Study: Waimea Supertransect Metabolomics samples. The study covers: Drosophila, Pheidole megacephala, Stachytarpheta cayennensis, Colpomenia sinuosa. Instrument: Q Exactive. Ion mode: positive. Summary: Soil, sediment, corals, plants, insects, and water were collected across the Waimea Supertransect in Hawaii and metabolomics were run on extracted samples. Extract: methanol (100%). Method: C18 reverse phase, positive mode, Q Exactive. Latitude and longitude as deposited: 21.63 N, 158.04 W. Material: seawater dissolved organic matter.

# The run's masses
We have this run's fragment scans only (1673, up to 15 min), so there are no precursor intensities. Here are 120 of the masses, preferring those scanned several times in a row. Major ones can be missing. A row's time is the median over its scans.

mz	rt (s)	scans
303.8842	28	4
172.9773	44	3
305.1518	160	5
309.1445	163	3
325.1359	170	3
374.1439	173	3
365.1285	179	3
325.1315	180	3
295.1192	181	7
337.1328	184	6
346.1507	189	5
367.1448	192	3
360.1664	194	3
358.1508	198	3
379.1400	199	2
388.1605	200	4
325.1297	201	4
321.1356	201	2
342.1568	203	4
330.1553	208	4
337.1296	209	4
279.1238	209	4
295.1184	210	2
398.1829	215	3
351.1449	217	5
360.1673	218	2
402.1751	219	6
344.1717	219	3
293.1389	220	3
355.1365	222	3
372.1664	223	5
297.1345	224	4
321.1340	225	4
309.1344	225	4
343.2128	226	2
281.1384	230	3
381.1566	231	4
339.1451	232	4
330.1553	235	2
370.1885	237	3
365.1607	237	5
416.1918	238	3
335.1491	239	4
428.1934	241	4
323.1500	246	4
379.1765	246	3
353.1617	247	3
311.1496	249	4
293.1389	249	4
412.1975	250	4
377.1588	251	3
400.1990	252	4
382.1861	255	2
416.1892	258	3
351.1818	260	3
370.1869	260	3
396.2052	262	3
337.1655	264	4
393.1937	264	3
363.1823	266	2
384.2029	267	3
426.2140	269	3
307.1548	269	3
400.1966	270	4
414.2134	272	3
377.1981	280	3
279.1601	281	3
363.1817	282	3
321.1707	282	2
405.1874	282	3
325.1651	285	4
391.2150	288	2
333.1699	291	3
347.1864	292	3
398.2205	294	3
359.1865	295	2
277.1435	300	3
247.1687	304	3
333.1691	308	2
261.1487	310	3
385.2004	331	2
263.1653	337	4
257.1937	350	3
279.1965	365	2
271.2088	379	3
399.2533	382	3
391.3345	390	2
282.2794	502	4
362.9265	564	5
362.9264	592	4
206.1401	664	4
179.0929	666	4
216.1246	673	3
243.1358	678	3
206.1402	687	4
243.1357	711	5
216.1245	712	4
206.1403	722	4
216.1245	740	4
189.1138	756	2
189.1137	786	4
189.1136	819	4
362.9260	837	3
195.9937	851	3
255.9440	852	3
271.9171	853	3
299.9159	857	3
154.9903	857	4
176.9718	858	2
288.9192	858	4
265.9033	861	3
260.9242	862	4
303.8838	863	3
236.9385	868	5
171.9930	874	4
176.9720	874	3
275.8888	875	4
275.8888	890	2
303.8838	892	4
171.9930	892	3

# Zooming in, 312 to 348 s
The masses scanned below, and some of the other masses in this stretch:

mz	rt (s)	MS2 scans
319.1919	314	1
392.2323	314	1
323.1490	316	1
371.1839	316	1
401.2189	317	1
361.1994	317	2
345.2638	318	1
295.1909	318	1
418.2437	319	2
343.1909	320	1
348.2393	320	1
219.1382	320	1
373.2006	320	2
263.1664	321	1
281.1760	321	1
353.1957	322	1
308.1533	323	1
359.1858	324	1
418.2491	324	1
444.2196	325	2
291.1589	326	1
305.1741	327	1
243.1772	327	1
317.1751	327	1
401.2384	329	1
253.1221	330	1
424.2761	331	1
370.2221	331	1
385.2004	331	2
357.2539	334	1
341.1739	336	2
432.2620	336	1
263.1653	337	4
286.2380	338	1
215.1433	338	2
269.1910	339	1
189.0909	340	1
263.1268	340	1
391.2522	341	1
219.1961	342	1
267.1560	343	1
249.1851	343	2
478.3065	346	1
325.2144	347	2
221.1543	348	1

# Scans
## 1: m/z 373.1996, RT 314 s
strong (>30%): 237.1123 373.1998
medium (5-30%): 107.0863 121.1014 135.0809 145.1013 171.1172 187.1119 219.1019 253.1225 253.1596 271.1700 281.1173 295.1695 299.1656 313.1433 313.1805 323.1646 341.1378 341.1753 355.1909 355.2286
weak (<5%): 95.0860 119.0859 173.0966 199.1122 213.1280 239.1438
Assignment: The ion is C22H29O5+.
Peaks:
373.1998 precursor
355.1909 C22H27O4+ loss of H2O
341.1753 C21H25O4+ loss of CH4O
323.1646 C21H23O3+
313.1805 C20H25O3+ loss of C2H4O2
299.1656 C19H23O3+ loss of C3H6O2
295.1695 C20H23O2+ loss of C2H6O3
271.1700 C18H23O2+
253.1596 C18H21O+
253.1225 C17H17O2+
239.1438 C17H19O+
237.1123 C13H17O4+
219.1019 C13H15O3+
213.1280 C15H17O+
199.1122 C14H15O+
187.1119 C13H15O+
173.0966 C12H13O+
171.1172 C13H15+
145.1013 C11H13+
135.0809 C9H11O+
121.1014 C9H13+
119.0859 C9H11+
107.0863 C8H11+
95.0860 C7H11+

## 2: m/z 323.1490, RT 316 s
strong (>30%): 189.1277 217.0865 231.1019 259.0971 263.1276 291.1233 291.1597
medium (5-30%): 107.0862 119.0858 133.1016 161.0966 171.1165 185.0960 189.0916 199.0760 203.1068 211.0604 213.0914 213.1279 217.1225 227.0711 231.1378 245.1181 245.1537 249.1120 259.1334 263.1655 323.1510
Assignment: C17H23O6+; most likely C17H22O6 as [M+H]+. No structure assigned.
Peaks:
323.1510 precursor
291.1233 C16H19O5+ loss of CH4O
259.1334 C16H19O3+ loss of CH2O2 + H2O
259.0971 C15H15O4+
245.1537 C16H21O2+ loss of CH2O4
245.1181 C15H17O3+ loss of C2H6O3
231.1019 C14H15O3+ loss of C3H8O3
227.0711 C14H11O3+
217.1225 C14H17O2+
217.0865 C13H13O3+
213.1279 C15H17O+
213.0914 C14H13O2+
211.0604 C10H11O5+
203.1068 C13H15O2+
189.1277 C13H17O+
189.0916 C12H13O2+
185.0960 C13H13O+
161.0966 C11H13O+
133.1016 C10H13+
119.0858 C9H11+
107.0862 C8H11+

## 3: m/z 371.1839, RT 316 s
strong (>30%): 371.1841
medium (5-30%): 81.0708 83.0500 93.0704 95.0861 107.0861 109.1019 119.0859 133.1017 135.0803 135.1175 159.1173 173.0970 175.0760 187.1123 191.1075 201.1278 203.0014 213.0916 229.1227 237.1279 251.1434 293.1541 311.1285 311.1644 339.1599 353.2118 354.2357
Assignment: Best ion formula, uncertain: C20H28NaO5+. Another ion of the same compound would help confirm this.
Peaks:
371.1841 precursor
339.1599 C19H24NaO4+ loss of CH4O
311.1644 C18H24NaO3+ loss of C2H4O2
293.1541 C20H21O2+
251.1434 C18H19O+
237.1279 C17H17O+
229.1227 C15H17O2+
213.0916 C14H13O2+
201.1278 C14H17O+
191.1075 C12H15O2+
187.1123 C13H15O+
175.0760 C11H11O2+
173.0970 C12H13O+
159.1173 C12H15+
135.1175 C10H15+
135.0803 C9H11O+
133.1017 C10H13+
119.0859 C9H11+
109.1019 C8H13+
107.0861 C8H11+
95.0861 C7H11+
93.0704 C7H9+
83.0500 C5H7O+
81.0708 C6H9+

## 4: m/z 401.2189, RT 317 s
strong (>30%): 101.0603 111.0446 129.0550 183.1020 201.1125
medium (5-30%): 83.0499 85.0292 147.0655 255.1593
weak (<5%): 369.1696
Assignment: The ion is C20H33O8+. Likely class: Carboxylic acids and derivatives.
Peaks:
255.1593 C14H23O4+
201.1125 C10H17O4+
183.1020 C10H15O3+
147.0655 C6H11O4+
129.0550 C6H9O3+
111.0446 C6H7O2+
101.0603 C5H9O2+
85.0292 C4H5O2+
83.0499 C5H7O+

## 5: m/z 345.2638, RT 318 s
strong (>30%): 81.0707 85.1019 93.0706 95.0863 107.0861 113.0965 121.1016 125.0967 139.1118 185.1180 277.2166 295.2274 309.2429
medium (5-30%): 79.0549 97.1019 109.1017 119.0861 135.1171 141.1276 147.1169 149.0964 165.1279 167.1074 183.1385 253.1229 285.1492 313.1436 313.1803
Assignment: A weak lead: FA 18:1;O3 methyl ester, C19H36O5, [M+H]+.
Peaks:
309.2429 C19H33O3+ loss of 2 H2O
295.2274 C18H31O3+
277.2166 C18H29O2+
185.1180 C10H17O3+
183.1385 C11H19O2+
167.1074 C10H15O2+
165.1279 C11H17O+
149.0964 C10H13O+
147.1169 C11H15+
141.1276 C9H17O+
139.1118 C9H15O+
135.1171 C10H15+
125.0967 C8H13O+
121.1016 C9H13+
119.0861 C9H11+
113.0965 C7H13O+
109.1017 C8H13+
107.0861 C8H11+
97.1019 C7H13+
95.0863 C7H11+
93.0706 C7H9+
85.1019 C6H13+
81.0707 C6H9+
79.0549 C6H7+

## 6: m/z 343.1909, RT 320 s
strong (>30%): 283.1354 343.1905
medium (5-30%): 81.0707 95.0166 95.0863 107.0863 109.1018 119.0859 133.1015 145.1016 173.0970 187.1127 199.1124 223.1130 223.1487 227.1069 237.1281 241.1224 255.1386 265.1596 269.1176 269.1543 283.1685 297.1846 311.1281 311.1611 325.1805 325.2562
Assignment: The ion is C21H27O4+.
Peaks:
343.1905 precursor
325.1805 C21H25O3+ loss of H2O
283.1354 C18H19O3+ loss of C3H8O
269.1543 C18H21O2+ loss of C3H6O2
269.1176 C17H17O3+ loss of C4H10O
265.1596 C19H21O+ loss of C2H6O3
255.1386 C17H19O2+ loss of C4H8O2
241.1224 C16H17O2+
237.1281 C17H17O+
227.1069 C15H15O2+
223.1487 C17H19+
223.1130 C16H15O+
199.1124 C14H15O+
187.1127 C13H15O+
173.0970 C12H13O+
145.1016 C11H13+
133.1015 C10H13+
119.0859 C9H11+
109.1018 C8H13+
107.0863 C8H11+
95.0863 C7H11+
81.0707 C6H9+

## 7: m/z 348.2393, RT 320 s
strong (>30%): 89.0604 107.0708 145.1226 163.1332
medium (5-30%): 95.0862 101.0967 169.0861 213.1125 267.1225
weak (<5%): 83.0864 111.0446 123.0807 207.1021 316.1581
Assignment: Tentative formulas, best first: C17H34NO6+ 0.31. Low-mass fragments fit 163.1332 C8H19O3+, 107.0708 C4H11O3+, 101.0967 C6H13O+, 95.0862 C7H11+, 89.0604 C4H9O2+.

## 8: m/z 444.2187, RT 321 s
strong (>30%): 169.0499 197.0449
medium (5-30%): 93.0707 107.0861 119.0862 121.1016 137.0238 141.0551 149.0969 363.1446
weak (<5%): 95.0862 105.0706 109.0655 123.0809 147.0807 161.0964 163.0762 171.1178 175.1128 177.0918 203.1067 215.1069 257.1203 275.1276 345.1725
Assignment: Low-mass fragments fit 149.0969 C10H13O+, 121.1016 C9H13+, 119.0862 C9H11+, 107.0861 C8H11+, 93.0707 C7H9+.

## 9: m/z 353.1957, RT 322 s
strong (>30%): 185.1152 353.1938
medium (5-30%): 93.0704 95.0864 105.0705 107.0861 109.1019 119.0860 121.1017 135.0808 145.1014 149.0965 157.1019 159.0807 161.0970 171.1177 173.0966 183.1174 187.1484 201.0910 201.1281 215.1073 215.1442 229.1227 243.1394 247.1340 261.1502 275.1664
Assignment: Low-mass fragments fit 171.1177 C13H15+, 157.1019 C12H13+, 145.1014 C11H13+, 121.1017 C9H13+, 119.0860 C9H11+, 109.1019 C8H13+, 107.0861 C8H11+, 105.0705 C8H9+, 95.0864 C7H11+, 93.0704 C7H9+.

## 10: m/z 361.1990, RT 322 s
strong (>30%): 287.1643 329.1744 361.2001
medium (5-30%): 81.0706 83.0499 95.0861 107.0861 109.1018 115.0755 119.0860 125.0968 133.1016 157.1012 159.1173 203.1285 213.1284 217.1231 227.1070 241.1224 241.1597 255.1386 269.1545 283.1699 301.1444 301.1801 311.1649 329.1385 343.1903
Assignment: Best ion formula, uncertain: C19H30NaO5+. Another ion of the same compound would help confirm this.
Peaks:
361.2001 precursor
343.1903 C19H28NaO4+ loss of H2O
329.1744 C18H26NaO4+ loss of CH4O
283.1699 C19H23O2+
269.1545 C18H21O2+
255.1386 C17H19O2+
241.1597 C17H21O+
241.1224 C16H17O2+
217.1231 C14H17O2+
203.1285 C10H19O4+
159.1173 C12H15+
157.1012 C12H13+
133.1016 C10H13+
125.0968 C8H13O+
119.0860 C9H11+
115.0755 C6H11O2+
109.1018 C8H13+
107.0861 C8H11+
95.0861 C7H11+
83.0499 C5H7O+
81.0706 C6H9+

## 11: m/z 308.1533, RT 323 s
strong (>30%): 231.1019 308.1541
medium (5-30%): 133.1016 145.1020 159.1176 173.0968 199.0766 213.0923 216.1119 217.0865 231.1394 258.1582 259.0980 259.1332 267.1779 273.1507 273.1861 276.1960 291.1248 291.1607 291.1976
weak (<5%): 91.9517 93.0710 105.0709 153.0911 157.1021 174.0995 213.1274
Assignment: Low-mass fragments fit 159.1176 C12H15+, 145.1020 C11H13+, 133.1016 C10H13+.

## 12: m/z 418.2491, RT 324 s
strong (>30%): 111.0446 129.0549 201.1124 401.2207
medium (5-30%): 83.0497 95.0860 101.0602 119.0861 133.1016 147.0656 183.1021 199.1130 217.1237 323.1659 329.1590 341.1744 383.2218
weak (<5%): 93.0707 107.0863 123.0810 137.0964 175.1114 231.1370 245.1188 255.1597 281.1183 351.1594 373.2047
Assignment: Low-mass fragments fit 133.1016 C10H13+, 119.0861 C9H11+, 111.0446 C6H7O2+, 101.0602 C5H9O2+, 95.0860 C7H11+, 83.0497 C5H7O+.

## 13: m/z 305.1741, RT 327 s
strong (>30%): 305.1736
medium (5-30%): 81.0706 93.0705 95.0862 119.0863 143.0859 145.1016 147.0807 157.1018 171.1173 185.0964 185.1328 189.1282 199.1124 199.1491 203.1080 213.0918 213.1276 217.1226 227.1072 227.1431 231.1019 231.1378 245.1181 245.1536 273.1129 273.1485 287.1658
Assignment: Neutral losses: H2O to 287.1658, CH4O to 273.1485, C2H4O2 to 245.1536. Low-mass fragments fit 171.1173 C13H15+, 157.1018 C12H13+, 145.1016 C11H13+, 143.0859 C11H11+, 119.0863 C9H11+, 95.0862 C7H11+, 93.0705 C7H9+, 81.0706 C6H9+.

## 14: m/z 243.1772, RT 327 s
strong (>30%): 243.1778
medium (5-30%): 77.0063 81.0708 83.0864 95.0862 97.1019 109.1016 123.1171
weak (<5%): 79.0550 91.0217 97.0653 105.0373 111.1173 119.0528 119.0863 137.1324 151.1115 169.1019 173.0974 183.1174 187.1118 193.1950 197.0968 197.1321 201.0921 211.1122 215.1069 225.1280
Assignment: C14H27OS+; most likely C14H26OS as [M+H]+. No structure assigned.
Peaks:
243.1778 precursor
151.1115 C10H15O+
137.1324 C10H17+
123.1171 C9H15+
119.0863 C9H11+
119.0528 C5H11OS+
111.1173 C8H15+
109.1016 C8H13+
105.0373 C4H9OS+
97.1019 C7H13+
97.0653 C6H9O+
95.0862 C7H11+
91.0217 C3H7OS+
83.0864 C6H11+
81.0708 C6H9+
79.0550 C6H7+
77.0063 C2H5OS+

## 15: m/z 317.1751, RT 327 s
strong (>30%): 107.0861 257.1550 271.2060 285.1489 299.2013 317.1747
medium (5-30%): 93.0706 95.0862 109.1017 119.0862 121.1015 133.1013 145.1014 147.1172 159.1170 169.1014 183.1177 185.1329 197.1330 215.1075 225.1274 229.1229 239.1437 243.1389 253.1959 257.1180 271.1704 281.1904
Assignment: The ion is C19H25O4+.
Peaks:
317.1747 precursor
285.1489 C18H21O3+ loss of CH4O
271.1704 C18H23O2+ loss of CH2O2
257.1550 C17H21O2+ loss of C2H4O2
257.1180 C16H17O3+ loss of C3H8O
243.1389 C16H19O2+ loss of C3H6O2
239.1437 C17H19O+ loss of C2H6O3
229.1229 C15H17O2+ loss of C4H8O2
225.1274 C16H17O+ loss of C3H8O3
215.1075 C14H15O2+
197.1330 C15H17+
185.1329 C14H17+
183.1177 C14H15+
169.1014 C13H13+
159.1170 C12H15+
147.1172 C11H15+
145.1014 C11H13+
133.1013 C10H13+
121.1015 C9H13+
119.0862 C9H11+
109.1017 C8H13+
107.0861 C8H11+
95.0862 C7H11+
93.0706 C7H9+

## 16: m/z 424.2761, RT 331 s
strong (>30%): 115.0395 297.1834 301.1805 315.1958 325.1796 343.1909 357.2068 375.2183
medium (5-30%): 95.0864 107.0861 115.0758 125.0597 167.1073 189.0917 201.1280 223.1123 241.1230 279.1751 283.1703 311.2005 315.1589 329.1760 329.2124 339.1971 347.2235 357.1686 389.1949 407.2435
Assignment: Low-mass fragments fit 115.0758 C6H11O2+, 115.0395 C5H7O3+, 107.0861 C8H11+, 95.0864 C7H11+.

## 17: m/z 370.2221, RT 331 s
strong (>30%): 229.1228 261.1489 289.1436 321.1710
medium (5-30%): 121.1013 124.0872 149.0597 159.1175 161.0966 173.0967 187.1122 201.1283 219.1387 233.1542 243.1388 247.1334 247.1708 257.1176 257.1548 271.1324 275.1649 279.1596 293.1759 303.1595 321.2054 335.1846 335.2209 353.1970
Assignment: C19H32NO6+; most likely C19H28O6 as [M+NH4]+. No structure assigned.
Peaks:
353.1970 C19H29O6+ loss of NH3
321.1710 C18H25O5+
303.1595 C18H23O4+
293.1759 C17H25O4+ loss of C2H7NO2
289.1436 C17H21O4+
279.1596 C16H23O4+ loss of C3H9NO2
275.1649 C17H23O3+
261.1489 C16H21O3+
257.1548 C17H21O2+
257.1176 C16H17O3+
247.1708 C16H23O2+
243.1388 C16H19O2+
233.1542 C15H21O2+
219.1387 C14H19O2+
201.1283 C14H17O+
187.1122 C13H15O+
173.0967 C12H13O+
161.0966 C11H13O+
159.1175 C12H15+
149.0597 C9H9O2+
121.1013 C9H13+

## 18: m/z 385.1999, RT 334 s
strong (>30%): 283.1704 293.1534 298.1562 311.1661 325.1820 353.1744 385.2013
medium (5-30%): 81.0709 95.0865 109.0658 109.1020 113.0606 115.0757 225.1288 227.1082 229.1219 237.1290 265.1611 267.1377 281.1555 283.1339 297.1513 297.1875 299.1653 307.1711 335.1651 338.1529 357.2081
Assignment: Best ion formula, uncertain: C23H29O5+. A better scan would help confirm this.
Peaks:
385.2013 precursor
357.2081 C22H29O4+ loss of CO
338.1529 C21H22O4+•
335.1651 C22H23O3+
325.1820 C21H25O3+ loss of C2H4O2
311.1661 C20H23O3+ loss of C3H6O2
307.1711 C21H23O2+ loss of C2H6O3
299.1653 C19H23O3+ loss of C4H6O2
297.1875 C20H25O2+ loss of C3H4O3
297.1513 C19H21O3+ loss of C4H8O2
283.1704 C19H23O2+
283.1339 C18H19O3+
281.1555 C19H21O2+
265.1611 C19H21O+
237.1290 C17H17O+
227.1082 C15H15O2+
225.1288 C16H17O+
115.0757 C6H11O2+
113.0606 C6H9O2+
109.1020 C8H13+
109.0658 C7H9O+
95.0865 C7H11+
81.0709 C6H9+

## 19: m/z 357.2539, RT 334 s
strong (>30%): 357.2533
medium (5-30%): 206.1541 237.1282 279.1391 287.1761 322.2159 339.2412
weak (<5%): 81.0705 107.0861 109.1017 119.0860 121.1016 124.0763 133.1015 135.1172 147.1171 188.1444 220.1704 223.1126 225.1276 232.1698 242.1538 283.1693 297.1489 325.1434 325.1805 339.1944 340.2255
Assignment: Low-mass fragments fit 147.1171 C11H15+, 135.1172 C10H15+, 133.1015 C10H13+, 124.0763 C7H10NO+, 121.1016 C9H13+, 119.0860 C9H11+, 109.1017 C8H13+, 107.0861 C8H11+, 81.0705 C6H9+.

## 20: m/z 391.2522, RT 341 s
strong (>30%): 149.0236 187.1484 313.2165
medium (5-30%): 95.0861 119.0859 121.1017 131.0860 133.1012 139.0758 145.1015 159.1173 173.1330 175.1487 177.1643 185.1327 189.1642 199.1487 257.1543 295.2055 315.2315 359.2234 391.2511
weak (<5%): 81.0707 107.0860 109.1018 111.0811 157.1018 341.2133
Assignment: Low-mass fragments fit 173.1330 C13H17+, 159.1173 C12H15+, 145.1015 C11H13+, 133.1012 C10H13+, 131.0860 C10H11+, 121.1017 C9H13+, 119.0859 C9H11+, 95.0861 C7H11+.

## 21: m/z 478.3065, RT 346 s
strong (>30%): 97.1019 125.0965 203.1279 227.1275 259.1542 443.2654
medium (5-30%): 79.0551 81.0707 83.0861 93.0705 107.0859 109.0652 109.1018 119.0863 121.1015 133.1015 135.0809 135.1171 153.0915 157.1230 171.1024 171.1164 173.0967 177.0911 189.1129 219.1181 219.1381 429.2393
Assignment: Low-mass fragments fit 171.1024 C9H15O3+, 157.1230 C9H17O2+, 135.1171 C10H15+, 133.1015 C10H13+, 121.1015 C9H13+, 119.0863 C9H11+, 109.1018 C8H13+, 109.0652 C7H9O+, 107.0859 C8H11+, 97.1019 C7H13+, 93.0705 C7H9+, 83.0861 C6H11+, 81.0707 C6H9+, 79.0551 C6H7+.

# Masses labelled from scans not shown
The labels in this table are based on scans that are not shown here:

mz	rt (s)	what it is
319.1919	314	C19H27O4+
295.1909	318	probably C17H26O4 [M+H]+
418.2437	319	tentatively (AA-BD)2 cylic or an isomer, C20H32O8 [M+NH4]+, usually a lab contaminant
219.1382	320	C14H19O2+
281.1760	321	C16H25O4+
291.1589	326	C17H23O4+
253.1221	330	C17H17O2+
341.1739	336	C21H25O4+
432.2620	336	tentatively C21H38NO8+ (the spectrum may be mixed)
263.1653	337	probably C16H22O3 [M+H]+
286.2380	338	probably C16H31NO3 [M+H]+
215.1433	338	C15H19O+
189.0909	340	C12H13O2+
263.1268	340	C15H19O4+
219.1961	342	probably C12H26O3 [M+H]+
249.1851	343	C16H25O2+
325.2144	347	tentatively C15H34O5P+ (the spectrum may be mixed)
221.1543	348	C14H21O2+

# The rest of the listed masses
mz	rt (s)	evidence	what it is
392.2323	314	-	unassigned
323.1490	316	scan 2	probably C17H22O6 [M+H]+
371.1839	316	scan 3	tentatively C20H28NaO5+
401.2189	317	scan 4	C20H33O8+
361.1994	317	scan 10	tentatively C19H30NaO5+
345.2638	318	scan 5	tentatively FA 18:1;O3 methyl ester, C19H36O5 [M+H]+
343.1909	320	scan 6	C21H27O4+
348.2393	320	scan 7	unassigned
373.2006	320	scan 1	C22H29O5+
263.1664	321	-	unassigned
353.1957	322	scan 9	unassigned
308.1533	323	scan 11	unassigned
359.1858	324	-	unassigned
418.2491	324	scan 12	unassigned
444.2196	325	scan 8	unassigned
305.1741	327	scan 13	unassigned
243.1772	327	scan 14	probably C14H26OS [M+H]+
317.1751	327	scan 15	C19H25O4+
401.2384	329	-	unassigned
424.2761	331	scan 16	unassigned
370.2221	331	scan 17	probably C19H28O6 [M+NH4]+
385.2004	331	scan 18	tentatively C23H29O5+
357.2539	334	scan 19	unassigned
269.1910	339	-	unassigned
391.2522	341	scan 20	unassigned
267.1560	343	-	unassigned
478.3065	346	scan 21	unassigned